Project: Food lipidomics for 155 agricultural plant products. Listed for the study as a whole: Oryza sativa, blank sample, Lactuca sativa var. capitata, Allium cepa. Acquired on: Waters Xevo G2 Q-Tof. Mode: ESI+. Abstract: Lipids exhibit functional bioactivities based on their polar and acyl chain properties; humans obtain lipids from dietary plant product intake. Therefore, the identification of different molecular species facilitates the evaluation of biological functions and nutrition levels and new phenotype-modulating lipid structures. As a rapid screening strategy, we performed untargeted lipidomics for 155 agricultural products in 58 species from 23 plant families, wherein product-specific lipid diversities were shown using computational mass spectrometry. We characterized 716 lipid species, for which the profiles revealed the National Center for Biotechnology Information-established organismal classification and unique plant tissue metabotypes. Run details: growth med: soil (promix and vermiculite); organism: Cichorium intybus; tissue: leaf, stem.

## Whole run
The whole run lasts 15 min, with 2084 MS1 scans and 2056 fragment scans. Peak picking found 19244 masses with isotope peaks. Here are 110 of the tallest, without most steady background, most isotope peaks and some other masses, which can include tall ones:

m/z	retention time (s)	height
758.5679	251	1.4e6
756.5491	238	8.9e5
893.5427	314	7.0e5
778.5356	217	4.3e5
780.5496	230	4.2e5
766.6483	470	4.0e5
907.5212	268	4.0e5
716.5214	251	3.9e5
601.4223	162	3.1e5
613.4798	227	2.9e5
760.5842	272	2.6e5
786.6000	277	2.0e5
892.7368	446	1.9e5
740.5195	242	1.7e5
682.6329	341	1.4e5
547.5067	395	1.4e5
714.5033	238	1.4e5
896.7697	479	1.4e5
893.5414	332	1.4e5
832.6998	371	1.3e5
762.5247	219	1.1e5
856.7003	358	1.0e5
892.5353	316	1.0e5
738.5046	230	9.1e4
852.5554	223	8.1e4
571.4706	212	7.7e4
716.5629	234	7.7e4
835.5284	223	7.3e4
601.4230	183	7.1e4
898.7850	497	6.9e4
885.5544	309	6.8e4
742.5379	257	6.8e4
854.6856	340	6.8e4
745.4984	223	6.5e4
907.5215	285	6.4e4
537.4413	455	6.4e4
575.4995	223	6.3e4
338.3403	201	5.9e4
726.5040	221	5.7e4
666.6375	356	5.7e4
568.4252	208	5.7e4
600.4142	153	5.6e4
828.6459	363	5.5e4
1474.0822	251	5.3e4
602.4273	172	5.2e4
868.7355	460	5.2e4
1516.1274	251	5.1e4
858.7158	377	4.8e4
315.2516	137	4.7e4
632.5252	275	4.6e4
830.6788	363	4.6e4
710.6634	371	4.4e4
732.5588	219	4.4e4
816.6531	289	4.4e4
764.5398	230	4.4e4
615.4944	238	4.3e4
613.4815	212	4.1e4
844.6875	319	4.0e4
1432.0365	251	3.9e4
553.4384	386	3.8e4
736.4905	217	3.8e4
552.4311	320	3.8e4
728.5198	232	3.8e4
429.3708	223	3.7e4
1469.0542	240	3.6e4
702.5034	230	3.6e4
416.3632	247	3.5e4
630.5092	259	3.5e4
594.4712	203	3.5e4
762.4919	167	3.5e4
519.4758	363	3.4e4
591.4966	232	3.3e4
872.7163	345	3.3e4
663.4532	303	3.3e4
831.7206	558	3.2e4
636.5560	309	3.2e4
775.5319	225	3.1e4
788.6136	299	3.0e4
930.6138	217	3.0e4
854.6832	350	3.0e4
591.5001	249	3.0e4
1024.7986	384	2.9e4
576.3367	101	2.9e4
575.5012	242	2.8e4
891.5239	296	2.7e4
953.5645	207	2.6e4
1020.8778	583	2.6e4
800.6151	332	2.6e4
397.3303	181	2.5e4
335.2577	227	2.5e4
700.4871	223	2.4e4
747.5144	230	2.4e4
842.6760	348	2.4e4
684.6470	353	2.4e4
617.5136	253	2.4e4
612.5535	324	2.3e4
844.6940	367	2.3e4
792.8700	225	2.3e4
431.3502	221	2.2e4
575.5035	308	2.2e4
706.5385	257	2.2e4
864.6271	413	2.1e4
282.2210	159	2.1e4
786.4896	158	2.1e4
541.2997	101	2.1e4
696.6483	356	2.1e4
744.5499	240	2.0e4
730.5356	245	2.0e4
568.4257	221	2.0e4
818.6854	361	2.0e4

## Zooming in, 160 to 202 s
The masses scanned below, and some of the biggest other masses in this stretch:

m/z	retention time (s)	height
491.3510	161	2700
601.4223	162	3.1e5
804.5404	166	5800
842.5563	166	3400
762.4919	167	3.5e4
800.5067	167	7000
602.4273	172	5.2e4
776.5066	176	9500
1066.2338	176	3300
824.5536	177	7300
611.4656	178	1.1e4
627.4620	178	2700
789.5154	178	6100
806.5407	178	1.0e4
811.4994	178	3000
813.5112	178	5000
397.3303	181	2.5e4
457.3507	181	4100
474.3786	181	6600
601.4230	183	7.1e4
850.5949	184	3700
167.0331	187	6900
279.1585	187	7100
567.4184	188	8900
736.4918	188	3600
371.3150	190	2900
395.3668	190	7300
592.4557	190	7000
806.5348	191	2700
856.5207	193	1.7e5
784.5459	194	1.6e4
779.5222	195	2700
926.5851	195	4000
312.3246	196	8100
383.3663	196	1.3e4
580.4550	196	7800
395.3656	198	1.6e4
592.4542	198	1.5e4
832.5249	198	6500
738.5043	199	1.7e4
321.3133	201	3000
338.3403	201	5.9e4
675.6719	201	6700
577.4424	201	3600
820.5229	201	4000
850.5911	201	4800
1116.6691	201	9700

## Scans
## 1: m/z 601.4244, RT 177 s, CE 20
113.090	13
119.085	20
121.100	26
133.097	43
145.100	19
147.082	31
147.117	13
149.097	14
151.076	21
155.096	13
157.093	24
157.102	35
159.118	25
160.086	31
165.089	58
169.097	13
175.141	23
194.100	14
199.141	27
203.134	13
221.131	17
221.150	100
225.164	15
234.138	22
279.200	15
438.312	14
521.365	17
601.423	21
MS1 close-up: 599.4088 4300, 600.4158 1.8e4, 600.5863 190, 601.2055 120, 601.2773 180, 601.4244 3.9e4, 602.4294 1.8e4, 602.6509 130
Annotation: Composition C40H57O4+; not identified further. This scan alone may not settle the call. Some main peaks are unassigned, so the spectrum may be mixed.

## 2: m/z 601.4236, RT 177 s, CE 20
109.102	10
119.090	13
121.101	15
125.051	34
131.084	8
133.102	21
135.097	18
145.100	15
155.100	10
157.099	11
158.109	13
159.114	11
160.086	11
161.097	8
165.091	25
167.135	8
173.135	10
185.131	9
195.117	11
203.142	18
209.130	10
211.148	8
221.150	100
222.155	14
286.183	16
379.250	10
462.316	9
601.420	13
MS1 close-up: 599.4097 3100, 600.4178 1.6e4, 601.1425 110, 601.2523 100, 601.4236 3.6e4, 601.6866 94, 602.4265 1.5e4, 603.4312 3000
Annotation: Composition C40H57O4+; not identified further. This scan alone may not settle the call. Some main peaks are unassigned, so the spectrum may be mixed.

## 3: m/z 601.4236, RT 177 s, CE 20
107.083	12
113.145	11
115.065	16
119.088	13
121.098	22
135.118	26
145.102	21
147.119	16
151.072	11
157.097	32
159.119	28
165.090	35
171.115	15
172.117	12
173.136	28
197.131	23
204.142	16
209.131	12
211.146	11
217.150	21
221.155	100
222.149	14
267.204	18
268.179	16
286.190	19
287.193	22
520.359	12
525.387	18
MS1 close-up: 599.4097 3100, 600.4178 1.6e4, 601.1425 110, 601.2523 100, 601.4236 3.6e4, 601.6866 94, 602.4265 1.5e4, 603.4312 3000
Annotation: Composition C40H57O4+; not identified further. This scan alone may not settle the call. Some main peaks are unassigned, so the spectrum may be mixed.

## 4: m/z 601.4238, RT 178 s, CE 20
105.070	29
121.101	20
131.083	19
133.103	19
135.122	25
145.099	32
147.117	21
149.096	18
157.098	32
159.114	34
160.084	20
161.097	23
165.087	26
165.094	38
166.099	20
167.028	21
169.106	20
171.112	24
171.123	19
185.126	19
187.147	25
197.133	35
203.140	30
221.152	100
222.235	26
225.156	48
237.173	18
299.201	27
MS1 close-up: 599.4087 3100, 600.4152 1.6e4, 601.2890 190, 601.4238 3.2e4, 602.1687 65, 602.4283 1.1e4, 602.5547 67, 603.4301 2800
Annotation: Composition C40H57O4+; not identified further. This scan alone may not settle the call. Some main peaks are unassigned, so the spectrum may be mixed.

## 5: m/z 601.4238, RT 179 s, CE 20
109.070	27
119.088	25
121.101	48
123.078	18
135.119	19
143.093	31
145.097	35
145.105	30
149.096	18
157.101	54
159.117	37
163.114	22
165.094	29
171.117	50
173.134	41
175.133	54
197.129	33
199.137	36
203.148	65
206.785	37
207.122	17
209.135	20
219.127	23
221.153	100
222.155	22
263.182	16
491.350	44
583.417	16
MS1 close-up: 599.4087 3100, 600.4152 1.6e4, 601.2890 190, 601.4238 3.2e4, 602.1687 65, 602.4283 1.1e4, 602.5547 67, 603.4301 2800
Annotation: Tentative composition C40H57O4+. Some main peaks are unassigned, so the spectrum may be mixed.

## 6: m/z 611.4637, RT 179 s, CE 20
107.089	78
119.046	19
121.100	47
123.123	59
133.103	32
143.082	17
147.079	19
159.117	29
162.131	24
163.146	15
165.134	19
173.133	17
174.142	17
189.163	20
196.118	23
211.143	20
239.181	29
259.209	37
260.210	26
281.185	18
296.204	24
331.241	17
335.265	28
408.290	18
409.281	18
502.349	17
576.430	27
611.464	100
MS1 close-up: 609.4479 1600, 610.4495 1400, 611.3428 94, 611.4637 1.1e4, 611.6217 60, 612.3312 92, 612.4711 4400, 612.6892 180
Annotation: Tentative composition C39H63O5+. This scan alone may not settle the call. Some main peaks are unassigned, so the spectrum may be mixed.

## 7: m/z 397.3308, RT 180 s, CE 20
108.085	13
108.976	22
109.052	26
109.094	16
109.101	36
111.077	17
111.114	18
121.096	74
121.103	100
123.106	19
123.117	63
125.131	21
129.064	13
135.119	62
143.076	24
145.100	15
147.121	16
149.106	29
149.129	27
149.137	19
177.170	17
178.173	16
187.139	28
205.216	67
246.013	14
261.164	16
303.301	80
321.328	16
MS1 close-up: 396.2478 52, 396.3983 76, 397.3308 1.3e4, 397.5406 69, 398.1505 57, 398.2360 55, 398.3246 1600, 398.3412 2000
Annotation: Assigned ions: 123.117 C9H15+, 109.101 C8H13+. Tentative composition C24H45O4+. Some main peaks are unassigned, so the spectrum may be mixed.

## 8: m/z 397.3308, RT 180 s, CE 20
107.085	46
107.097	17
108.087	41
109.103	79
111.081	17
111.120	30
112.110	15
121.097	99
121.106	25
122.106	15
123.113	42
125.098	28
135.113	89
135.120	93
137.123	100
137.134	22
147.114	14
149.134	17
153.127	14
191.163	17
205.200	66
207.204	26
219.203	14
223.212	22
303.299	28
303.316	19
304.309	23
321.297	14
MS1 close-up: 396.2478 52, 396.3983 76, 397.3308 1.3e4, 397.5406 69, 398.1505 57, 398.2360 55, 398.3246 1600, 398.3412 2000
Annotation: Assigned product ions: 191.163 C10H23O3+, 153.127 C10H17O+, 111.081 C7H11O+, 107.085 C8H11+. Tentative composition C24H45O4+. Some main peaks are unassigned, so the spectrum may be mixed.

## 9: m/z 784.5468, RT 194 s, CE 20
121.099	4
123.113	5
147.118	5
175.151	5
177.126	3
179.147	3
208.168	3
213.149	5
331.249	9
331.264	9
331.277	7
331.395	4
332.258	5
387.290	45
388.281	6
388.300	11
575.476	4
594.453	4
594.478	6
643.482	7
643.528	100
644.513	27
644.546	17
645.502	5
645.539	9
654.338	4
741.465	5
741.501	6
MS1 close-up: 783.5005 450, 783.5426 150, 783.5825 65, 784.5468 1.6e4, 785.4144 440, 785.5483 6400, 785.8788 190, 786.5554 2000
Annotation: Neutral losses: C2H8NO4P to 643.528. Fragments: 643.528 C41H71O5+, 387.290 C25H39O3+, 331.264 C22H35O2+. Likely formula C43H78NO9P ([M+H]+, ion C43H79NO9P+).

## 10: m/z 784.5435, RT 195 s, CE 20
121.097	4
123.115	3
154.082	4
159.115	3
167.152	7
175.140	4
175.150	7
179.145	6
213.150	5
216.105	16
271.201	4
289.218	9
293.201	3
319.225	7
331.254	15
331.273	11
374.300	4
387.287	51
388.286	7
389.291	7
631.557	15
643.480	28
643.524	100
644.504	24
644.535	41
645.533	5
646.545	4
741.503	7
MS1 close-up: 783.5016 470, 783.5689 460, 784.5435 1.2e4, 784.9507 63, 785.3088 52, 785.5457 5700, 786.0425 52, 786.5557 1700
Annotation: Neutral losses: C2H8NO4P to 643.524. Tentatively the lipid PE 38:4;O (C43H78NO9P, [M+H]+).

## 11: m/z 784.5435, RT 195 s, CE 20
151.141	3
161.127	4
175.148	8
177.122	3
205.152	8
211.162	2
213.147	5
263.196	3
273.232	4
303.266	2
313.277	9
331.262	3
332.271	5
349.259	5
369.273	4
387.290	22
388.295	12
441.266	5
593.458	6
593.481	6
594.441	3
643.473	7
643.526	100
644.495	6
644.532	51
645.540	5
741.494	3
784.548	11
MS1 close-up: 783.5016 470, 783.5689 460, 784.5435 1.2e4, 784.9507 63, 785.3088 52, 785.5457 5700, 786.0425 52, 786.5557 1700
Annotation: Neutral losses: C2H8NO4P to 643.526. Fragment formulas: 388.295 C21H43NO3P+, 387.290 C25H39O3+. Likely formula C43H78NO9P ([M+H]+, ion C43H79NO9P+).

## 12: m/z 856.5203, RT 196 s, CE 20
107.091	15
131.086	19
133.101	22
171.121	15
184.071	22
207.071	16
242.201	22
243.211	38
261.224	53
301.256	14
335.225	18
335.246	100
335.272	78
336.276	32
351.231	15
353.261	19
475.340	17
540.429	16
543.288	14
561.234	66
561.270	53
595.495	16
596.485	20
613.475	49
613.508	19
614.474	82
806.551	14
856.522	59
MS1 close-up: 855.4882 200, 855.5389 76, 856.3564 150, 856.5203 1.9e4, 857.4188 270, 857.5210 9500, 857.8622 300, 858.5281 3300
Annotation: Small ions: 133.101 C10H13+, 131.086 C10H11+. Formula: undetermined. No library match.

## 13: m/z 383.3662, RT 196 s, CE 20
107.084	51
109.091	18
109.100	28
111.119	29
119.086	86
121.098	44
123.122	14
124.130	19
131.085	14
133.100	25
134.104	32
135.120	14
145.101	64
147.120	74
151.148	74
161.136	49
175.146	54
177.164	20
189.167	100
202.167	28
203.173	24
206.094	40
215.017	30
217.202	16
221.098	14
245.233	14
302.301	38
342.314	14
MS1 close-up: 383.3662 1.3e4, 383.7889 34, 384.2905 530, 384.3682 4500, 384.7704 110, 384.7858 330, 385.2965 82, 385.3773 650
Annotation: Fragment formulas: 177.164 C13H21+, 151.148 C11H19+, 145.101 C11H13+, 133.100 C10H13+, 119.086 C9H11+, 107.084 C8H11+. Tentative composition C28H47+. Some main peaks are unassigned, so the spectrum may be mixed.

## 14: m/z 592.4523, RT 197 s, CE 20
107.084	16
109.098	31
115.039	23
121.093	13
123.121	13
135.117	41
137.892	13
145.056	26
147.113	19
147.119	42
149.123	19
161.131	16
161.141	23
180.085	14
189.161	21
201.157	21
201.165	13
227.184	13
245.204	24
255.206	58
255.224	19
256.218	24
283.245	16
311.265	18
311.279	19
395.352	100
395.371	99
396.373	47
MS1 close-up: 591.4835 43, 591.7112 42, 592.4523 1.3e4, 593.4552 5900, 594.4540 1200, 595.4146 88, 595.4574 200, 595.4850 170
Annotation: Fragments: 395.352 C25H47O3+, 135.117 C10H15+. Tentative composition C35H62NO6+.

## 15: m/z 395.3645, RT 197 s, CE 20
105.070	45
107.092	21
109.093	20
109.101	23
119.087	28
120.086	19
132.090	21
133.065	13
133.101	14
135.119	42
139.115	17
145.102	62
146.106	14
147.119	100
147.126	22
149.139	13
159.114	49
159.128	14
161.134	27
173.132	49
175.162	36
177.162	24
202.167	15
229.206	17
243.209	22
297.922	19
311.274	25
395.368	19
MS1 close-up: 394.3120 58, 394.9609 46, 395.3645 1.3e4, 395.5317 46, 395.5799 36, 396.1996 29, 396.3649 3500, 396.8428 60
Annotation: Composition C29H47+; not identified further. This scan alone may not settle the call. Some main peaks are unassigned, so the spectrum may be mixed.

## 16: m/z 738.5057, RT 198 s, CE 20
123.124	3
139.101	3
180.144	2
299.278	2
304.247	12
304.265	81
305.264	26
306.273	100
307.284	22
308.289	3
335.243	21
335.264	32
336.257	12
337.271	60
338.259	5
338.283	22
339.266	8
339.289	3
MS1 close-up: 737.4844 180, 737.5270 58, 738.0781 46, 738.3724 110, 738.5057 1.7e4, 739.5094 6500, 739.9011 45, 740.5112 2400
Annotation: Composition C41H73NO8P+; not identified further.

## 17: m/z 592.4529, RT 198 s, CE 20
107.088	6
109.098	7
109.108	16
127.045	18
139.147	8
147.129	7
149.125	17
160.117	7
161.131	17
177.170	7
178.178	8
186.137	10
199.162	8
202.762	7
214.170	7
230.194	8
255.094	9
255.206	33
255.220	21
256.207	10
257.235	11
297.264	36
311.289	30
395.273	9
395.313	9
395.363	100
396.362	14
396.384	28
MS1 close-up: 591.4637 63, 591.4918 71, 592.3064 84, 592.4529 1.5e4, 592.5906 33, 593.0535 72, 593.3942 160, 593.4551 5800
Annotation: Composition C35H62NO6+; not identified further. This scan alone may not settle the call.

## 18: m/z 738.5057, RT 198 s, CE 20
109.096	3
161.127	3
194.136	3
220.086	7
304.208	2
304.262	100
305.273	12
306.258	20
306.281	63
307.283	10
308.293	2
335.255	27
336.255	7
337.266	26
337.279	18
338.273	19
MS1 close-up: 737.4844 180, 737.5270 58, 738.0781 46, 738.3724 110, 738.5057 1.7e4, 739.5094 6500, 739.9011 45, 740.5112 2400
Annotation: Peaks explained: 336.255 C20H34NO3+, 306.281 C20H36NO+. Tentatively LNAPE 36:5|LNAPE 18:2/N-18:3, CCC=CCC=CCC=CCCCCCCCC(=O)NCCOP(=O)(O)OCC(O)COC(=O)CCCCCCCC=CCC=CCCCCC or a related isomer (C41H72NO8P, [M+H]+). Likely class: Glycerophospholipids.

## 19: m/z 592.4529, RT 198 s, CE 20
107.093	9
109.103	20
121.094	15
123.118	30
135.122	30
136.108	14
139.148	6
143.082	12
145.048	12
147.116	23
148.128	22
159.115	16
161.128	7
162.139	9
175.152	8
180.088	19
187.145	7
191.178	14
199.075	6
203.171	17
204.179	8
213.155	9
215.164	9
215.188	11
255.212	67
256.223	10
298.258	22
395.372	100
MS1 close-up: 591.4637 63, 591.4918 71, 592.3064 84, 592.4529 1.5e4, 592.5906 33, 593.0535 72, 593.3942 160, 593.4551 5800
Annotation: Composition C35H62NO6+; not identified further. This scan alone may not settle the call.

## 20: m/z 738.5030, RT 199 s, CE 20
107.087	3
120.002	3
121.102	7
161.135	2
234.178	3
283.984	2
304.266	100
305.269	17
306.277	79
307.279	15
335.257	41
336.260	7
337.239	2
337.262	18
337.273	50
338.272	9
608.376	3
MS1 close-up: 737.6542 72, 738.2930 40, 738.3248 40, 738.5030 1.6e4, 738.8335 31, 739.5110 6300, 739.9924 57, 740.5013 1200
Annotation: Fragment formulas: 337.273 C21H37O3+, 335.257 C21H35O3+, 306.277 C20H36NO+, 121.102 C9H13+. Composition C41H73NO8P+; not identified further.

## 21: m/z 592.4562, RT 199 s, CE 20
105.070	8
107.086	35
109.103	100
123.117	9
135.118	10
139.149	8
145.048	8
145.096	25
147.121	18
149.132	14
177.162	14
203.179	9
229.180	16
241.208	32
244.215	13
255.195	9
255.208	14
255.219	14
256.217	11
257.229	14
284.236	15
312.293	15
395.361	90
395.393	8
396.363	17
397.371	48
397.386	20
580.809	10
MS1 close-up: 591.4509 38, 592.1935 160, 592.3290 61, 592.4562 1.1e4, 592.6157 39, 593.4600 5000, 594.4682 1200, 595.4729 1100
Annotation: Tentative composition C35H62NO6+. This scan alone may not settle the call.

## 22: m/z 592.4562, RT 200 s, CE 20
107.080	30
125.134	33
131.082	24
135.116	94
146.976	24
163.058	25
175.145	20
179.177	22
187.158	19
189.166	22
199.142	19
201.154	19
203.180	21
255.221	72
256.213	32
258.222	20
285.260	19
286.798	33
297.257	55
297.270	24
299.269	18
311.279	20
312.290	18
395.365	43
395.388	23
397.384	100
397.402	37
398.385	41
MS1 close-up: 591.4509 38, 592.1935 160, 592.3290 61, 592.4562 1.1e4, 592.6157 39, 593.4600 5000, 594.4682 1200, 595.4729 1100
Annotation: Fragments: 397.384 C29H49+, 297.257 C22H33+, 135.116 C10H15+. Tentative composition C35H62NO6+.

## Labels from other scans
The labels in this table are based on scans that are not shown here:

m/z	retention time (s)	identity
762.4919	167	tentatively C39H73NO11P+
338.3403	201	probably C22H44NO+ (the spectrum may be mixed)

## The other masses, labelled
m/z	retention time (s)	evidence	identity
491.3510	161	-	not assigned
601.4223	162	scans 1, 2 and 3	probably C40H57O4+ (the spectrum may be mixed)
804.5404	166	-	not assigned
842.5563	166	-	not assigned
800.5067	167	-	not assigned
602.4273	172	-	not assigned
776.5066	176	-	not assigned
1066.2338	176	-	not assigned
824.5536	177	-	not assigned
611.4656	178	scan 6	tentatively C39H63O5+ (the spectrum may be mixed)
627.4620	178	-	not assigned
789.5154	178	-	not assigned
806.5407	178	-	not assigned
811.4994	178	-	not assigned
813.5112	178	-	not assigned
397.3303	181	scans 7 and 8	tentatively C24H45O4+ (the spectrum may be mixed)
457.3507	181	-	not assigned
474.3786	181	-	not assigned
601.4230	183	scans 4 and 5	probably C40H57O4+ (the spectrum may be mixed)
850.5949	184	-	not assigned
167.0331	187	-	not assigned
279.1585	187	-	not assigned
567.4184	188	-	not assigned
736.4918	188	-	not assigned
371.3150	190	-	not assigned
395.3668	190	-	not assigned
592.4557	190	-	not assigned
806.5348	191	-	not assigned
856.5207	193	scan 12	not assigned
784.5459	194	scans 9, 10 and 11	tentatively PE 38:4;O, C43H78NO9P [M+H]+
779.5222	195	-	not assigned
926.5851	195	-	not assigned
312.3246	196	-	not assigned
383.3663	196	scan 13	tentatively C28H47+ (the spectrum may be mixed)
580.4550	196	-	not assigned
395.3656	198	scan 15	probably C29H47+ (the spectrum may be mixed)
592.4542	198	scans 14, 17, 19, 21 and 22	tentatively C35H62NO6+
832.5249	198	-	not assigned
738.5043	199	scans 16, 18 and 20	tentatively LNAPE 36:5|LNAPE 18:2/N-18:3 or an isomer, C41H72NO8P [M+H]+
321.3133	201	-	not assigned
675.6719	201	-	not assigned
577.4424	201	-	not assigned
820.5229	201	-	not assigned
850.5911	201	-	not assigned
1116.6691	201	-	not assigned